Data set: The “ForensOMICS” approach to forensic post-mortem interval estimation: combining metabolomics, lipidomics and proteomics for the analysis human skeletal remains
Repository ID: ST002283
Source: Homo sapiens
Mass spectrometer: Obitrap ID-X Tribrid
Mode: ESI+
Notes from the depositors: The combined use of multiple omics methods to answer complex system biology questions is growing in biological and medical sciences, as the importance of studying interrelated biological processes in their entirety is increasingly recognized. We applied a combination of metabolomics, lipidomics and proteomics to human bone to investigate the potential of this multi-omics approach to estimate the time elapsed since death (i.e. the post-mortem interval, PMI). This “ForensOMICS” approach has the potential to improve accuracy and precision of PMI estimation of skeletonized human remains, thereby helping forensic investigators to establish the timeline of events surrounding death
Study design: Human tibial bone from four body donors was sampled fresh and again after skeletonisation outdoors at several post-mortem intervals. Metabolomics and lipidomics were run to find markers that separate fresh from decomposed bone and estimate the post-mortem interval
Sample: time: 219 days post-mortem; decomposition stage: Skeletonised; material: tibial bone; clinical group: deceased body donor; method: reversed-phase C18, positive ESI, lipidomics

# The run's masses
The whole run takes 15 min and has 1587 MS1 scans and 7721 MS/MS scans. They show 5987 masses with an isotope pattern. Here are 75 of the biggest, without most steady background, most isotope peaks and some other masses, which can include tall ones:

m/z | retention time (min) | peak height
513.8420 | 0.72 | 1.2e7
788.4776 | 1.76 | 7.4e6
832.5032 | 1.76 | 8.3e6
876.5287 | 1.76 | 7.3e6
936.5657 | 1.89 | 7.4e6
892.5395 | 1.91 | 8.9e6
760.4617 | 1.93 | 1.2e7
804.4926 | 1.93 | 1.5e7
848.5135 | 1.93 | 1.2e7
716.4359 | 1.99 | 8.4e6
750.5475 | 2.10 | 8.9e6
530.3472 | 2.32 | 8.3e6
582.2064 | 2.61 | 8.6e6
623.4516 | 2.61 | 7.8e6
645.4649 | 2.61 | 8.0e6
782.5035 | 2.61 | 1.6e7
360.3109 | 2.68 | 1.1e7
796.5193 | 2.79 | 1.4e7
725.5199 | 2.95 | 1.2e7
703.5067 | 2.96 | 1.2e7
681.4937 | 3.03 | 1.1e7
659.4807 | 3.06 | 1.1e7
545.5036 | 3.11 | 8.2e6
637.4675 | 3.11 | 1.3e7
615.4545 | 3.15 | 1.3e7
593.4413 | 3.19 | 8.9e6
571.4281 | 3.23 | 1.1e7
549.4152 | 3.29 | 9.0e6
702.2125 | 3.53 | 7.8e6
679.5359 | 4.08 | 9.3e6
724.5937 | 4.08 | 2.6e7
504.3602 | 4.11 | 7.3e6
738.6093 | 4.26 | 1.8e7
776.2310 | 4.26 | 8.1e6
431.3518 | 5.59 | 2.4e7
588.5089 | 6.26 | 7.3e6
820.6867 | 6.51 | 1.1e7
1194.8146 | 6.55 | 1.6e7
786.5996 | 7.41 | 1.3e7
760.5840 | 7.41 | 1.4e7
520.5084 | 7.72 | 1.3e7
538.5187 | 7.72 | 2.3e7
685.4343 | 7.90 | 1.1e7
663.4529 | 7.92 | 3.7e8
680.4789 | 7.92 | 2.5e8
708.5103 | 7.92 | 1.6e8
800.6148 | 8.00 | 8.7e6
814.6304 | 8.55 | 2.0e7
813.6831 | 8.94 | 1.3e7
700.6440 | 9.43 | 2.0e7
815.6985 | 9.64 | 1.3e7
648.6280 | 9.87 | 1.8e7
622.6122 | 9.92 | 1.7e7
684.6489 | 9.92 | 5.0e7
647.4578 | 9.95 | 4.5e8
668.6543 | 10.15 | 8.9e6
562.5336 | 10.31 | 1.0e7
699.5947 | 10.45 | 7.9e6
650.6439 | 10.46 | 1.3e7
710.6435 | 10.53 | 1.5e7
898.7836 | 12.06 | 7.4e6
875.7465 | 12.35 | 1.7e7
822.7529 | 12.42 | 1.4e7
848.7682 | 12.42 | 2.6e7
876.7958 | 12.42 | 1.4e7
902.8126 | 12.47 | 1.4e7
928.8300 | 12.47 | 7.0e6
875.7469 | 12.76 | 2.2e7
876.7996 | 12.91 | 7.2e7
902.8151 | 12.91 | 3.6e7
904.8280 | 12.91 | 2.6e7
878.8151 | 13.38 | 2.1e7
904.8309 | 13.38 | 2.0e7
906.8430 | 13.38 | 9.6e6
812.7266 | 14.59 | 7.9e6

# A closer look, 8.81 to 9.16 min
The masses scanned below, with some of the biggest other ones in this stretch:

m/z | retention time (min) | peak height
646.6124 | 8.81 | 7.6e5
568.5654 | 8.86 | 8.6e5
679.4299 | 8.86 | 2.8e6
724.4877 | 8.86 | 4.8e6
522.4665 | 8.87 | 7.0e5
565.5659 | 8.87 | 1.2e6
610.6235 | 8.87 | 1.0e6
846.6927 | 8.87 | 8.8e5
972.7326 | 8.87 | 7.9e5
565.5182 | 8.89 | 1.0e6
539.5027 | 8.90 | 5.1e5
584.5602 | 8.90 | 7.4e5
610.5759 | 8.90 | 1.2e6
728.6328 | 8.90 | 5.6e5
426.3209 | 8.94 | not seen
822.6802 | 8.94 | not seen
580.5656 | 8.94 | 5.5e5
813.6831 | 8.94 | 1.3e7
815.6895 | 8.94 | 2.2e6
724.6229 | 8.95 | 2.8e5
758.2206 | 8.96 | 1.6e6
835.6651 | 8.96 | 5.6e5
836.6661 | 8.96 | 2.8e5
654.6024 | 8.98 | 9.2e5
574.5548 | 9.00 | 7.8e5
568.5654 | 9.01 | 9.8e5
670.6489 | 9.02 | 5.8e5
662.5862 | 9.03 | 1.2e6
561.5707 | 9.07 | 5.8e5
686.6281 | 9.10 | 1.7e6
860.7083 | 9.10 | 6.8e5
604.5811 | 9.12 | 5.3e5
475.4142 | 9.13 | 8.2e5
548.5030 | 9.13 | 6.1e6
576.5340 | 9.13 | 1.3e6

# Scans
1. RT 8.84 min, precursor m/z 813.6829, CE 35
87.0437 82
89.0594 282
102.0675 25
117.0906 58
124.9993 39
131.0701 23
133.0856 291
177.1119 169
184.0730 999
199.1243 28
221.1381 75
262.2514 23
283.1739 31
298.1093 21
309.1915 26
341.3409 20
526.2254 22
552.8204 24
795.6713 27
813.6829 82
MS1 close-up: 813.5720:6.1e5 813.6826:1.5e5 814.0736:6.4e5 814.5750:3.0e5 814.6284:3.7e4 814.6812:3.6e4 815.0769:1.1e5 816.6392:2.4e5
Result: [M+H]+ of SM 42:2;O2, C47H93N2O6P. Estimated probability 0.96.
Fragment ions:
m/z 87.0437 C4H7O2+
m/z 117.0906 C6H13O2+
m/z 184.0730 C5H15NO4P+
m/z 813.6829 C47H94N2O6P+ (precursor)

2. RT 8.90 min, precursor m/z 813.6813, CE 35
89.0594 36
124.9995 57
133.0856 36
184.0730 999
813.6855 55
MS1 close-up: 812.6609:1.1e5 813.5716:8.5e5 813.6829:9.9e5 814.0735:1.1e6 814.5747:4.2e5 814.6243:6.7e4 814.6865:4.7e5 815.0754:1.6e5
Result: Ion C47H94N2O6P+, likely [M+H]+ of C47H93N2O6P; structure open. Estimated probability 0.94. Class: Sphingolipids.
Fragment ions:
m/z 124.9995 C2H6O4P+
m/z 184.0730 C5H15NO4P+
m/z 813.6855 C47H94N2O6P+ (precursor)

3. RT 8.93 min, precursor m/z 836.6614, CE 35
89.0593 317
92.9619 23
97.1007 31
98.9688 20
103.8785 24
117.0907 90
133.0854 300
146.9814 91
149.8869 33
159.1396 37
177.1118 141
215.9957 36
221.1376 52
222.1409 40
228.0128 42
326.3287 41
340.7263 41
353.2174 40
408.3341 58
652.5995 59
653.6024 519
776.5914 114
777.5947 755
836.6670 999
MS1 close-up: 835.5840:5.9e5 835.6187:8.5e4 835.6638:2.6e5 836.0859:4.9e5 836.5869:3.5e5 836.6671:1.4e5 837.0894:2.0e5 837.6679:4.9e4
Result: Small ions: 117.0907 C6H13O2+, 89.0593 C4H9O2+. Possible markers: 89.0593 (polyethylene glycol unit). The spectrum may be mixed.

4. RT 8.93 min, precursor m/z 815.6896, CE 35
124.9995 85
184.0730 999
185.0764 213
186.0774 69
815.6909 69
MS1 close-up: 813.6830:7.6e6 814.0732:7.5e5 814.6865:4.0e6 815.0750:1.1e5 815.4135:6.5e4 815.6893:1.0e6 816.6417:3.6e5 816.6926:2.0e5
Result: Likely the lipid SM 42:2;O2 (C47H93N2O6P, [M+H]+). The selected precursor is its M+2 isotope peak. Estimated probability 0.86.

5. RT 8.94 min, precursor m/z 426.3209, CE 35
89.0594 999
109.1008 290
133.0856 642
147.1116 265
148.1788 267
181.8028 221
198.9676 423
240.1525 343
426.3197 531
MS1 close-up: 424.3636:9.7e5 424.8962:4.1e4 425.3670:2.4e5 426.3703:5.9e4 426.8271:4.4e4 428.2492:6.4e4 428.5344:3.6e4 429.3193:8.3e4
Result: Ion formula probably C24H44NO5+. Estimated probability 0.71.
Fragment ions:
m/z 109.1008 C8H13+
m/z 426.3197 C24H44NO5+ (precursor)

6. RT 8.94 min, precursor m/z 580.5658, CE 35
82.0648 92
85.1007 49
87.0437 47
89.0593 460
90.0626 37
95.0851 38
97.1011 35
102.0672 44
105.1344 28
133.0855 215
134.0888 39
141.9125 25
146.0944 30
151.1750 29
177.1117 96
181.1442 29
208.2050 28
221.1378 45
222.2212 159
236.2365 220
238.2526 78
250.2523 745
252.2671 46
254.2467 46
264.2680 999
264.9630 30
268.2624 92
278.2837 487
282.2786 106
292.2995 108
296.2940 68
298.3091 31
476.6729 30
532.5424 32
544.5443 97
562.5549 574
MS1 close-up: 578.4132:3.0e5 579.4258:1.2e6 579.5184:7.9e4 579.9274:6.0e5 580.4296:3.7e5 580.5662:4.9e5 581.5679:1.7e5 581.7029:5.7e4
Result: Ion C37H74NO3+, likely [M+H]+ of C37H73NO3; structure open. Estimated probability 0.99.
Fragment ions:
m/z 82.0648 C5H8N+
m/z 85.1007 C6H13+
m/z 87.0437 C4H7O2+
m/z 222.2212 C15H28N+
m/z 236.2365 C16H30N+
m/z 238.2526 C16H32N+
m/z 250.2523 C17H32N+
m/z 252.2671 C17H34N+
m/z 254.2467 C16H32NO+
m/z 264.2680 C18H34N+
m/z 268.2624 C17H34NO+
m/z 278.2837 C19H36N+
m/z 282.2786 C18H36NO+
m/z 292.2995 C20H38N+
m/z 296.2940 C19H38NO+
m/z 544.5443 C37H70NO+ (loss of 2 H2O)
m/z 562.5549 C37H72NO2+ (loss of H2O)

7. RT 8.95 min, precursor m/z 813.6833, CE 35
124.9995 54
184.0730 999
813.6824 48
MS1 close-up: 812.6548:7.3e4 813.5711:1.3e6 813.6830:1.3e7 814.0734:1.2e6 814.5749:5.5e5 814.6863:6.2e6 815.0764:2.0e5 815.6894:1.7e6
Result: Ion C47H94N2O6P+, likely [M+H]+ of C47H93N2O6P; structure open. Estimated probability 0.96. Class: Sphingolipids.
Fragment ions:
m/z 124.9995 C2H6O4P+
m/z 184.0730 C5H15NO4P+
m/z 813.6824 C47H94N2O6P+ (precursor)

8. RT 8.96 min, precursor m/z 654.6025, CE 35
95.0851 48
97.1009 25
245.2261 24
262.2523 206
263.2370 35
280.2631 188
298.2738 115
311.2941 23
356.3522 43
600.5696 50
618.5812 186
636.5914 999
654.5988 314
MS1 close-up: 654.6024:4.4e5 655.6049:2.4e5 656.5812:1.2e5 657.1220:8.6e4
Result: A weak lead: Cer 40:1;O4, C40H79NO5, [M+H]+. Estimated probability 0.66.
Fragment ions:
m/z 95.0851 C7H11+
m/z 262.2523 C18H32N+
m/z 280.2631 C18H34NO+
m/z 298.2738 C18H36NO2+
m/z 356.3522 C22H46NO2+
m/z 600.5696 C40H74NO2+ (loss of 3 H2O)
m/z 618.5812 C40H76NO3+ (loss of 2 H2O)
m/z 636.5914 C40H78NO4+ (loss of H2O)
m/z 654.5988 C40H80NO5+ (precursor)

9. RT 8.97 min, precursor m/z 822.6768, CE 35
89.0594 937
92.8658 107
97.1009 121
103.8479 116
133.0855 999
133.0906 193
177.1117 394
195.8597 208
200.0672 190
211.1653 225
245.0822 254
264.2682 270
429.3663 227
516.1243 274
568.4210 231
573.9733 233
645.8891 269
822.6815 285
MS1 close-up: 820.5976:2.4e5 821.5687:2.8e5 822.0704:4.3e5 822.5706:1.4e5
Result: Small ions: 97.1009 C7H13+, 89.0594 C4H9O2+. Possible markers: 89.0594 (polyethylene glycol unit).

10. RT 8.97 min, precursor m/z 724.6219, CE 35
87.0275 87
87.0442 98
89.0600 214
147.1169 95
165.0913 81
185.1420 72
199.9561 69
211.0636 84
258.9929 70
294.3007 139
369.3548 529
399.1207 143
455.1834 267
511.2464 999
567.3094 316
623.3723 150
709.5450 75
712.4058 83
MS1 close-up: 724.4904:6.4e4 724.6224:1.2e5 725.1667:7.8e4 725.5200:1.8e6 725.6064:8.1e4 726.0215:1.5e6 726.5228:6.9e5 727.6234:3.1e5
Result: Small ions: 147.1169 C11H15+, 89.0600 C4H9O2+, 87.0442 C4H7O2+. Possible markers: 89.0600 (polyethylene glycol unit). The spectrum may be mixed.

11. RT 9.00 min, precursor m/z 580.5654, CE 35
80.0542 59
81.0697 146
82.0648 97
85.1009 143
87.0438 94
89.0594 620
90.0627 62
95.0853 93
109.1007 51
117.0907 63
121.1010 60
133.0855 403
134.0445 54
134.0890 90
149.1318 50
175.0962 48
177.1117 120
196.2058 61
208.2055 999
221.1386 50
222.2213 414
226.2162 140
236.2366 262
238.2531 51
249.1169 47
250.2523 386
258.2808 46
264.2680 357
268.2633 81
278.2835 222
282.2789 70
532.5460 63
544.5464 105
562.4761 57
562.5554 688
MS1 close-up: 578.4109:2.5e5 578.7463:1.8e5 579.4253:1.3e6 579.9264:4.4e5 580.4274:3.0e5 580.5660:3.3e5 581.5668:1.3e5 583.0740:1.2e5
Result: [M+H]+ of Cer 37:1;O2, C37H73NO3. Estimated probability 0.92.
Fragment ions:
m/z 81.0697 C6H9+
m/z 82.0648 C5H8N+
m/z 85.1009 C6H13+
m/z 87.0438 C4H7O2+
m/z 95.0853 C7H11+
m/z 109.1007 C8H13+
m/z 117.0907 C6H13O2+
m/z 121.1010 C9H13+
m/z 149.1318 C11H17+
m/z 196.2058 C13H26N+
m/z 208.2055 C14H26N+
m/z 222.2213 C15H28N+
m/z 226.2162 C14H28NO+
m/z 236.2366 C16H30N+
m/z 238.2531 C16H32N+
m/z 250.2523 C17H32N+
m/z 264.2680 C18H34N+
m/z 268.2633 C17H34NO+
m/z 278.2835 C19H36N+
m/z 282.2789 C18H36NO+
m/z 562.5554 C37H72NO2+ (loss of H2O)

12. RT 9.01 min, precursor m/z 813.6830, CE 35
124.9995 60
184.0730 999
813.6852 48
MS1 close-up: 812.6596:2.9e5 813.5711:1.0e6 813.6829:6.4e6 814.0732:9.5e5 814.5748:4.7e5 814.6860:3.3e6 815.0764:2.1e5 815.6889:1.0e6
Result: Ion C47H94N2O6P+, likely [M+H]+ of C47H93N2O6P; structure open. Estimated probability 0.95.
Fragment ions:
m/z 124.9995 C2H6O4P+
m/z 184.0730 C5H15NO4P+
m/z 813.6852 C47H94N2O6P+ (precursor)

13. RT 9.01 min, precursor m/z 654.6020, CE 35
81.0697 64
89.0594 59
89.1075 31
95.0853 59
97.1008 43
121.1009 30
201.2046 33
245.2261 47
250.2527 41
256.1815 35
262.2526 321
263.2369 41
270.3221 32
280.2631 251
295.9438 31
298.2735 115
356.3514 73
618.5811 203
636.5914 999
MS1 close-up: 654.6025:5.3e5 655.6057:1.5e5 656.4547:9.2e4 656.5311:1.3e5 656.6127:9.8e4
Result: Ion C40H80NO5+, likely [M+H]+ of C40H79NO5; structure open. Estimated probability 0.95. Class: Sphingolipids.
Fragment ions:
m/z 81.0697 C6H9+
m/z 95.0853 C7H11+
m/z 97.1008 C7H13+
m/z 245.2261 C18H29+
m/z 250.2527 C17H32N+
m/z 262.2526 C18H32N+
m/z 263.2369 C18H31O+
m/z 280.2631 C18H34NO+
m/z 298.2735 C18H36NO2+
m/z 356.3514 C22H46NO2+
m/z 618.5811 C40H76NO3+ (loss of 2 H2O)
m/z 636.5914 C40H78NO4+ (loss of H2O)

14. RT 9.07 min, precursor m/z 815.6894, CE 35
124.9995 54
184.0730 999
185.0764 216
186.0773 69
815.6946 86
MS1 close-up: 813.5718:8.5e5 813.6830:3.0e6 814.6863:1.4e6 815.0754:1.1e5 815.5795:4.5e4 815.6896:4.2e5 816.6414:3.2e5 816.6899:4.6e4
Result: Likely the lipid SM 42:2;O2 (C47H93N2O6P, [M+H]+). The selected precursor is its M+2 isotope peak. Estimated probability 0.86.

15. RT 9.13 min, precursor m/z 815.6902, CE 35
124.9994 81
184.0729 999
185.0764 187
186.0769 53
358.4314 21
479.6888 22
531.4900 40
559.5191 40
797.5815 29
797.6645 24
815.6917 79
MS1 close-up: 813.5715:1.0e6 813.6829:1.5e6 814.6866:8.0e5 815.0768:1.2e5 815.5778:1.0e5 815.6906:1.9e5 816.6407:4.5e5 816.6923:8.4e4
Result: Likely the lipid SM 42:2;O2 (C47H93N2O6P, [M+H]+). The selected precursor is its M+2 isotope peak. Estimated probability 0.86. The spectrum may be mixed.

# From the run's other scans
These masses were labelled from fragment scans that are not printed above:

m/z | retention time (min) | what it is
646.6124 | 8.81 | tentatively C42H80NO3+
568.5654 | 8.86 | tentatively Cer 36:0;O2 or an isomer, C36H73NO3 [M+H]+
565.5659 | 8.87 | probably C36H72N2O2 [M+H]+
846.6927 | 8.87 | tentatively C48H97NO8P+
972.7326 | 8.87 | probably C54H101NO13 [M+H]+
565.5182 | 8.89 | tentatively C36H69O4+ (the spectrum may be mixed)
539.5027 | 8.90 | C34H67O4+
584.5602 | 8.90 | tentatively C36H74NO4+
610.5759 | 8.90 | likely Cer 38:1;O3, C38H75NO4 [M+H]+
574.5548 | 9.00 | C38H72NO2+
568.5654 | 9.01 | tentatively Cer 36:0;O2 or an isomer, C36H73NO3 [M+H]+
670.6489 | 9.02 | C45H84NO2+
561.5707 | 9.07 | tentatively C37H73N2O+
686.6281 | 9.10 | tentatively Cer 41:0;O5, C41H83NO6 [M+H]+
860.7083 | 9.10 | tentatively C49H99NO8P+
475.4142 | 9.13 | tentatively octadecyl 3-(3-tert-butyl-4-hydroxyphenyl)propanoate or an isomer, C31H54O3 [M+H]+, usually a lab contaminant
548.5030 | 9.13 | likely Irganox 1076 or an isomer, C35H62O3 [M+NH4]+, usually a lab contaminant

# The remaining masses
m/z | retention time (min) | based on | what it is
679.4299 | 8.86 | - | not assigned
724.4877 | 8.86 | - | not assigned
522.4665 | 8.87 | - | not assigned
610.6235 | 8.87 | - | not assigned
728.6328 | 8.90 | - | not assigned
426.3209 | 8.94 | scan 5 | tentatively C24H44NO5+ (not in the survey scan, so doubtful)
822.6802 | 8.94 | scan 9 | not assigned
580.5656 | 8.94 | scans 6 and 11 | Cer 37:1;O2, C37H73NO3 [M+H]+
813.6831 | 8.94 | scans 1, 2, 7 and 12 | SM 42:2;O2, C47H93N2O6P [M+H]+
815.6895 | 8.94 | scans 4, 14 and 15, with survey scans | probably an isotope peak of 813.6831
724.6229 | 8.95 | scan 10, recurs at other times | not assigned (perhaps background, or a peak's tail)
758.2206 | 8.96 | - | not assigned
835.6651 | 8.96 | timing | probably [M+Na]+ of the molecule that gives 813.6831 (SM 42:2;O2)
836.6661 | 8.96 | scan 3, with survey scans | probably an isotope peak of 835.6651
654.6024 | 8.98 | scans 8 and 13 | tentatively Cer 40:1;O4, C40H79NO5 [M+H]+
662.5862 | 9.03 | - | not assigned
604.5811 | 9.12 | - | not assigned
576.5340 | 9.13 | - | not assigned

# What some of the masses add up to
- At 8.94 min, 2 masses probably come from one molecule, SM 42:2;O2 (C47H93N2O6P): 813.6831 [M+H]+ and 835.6651 [M+Na]+.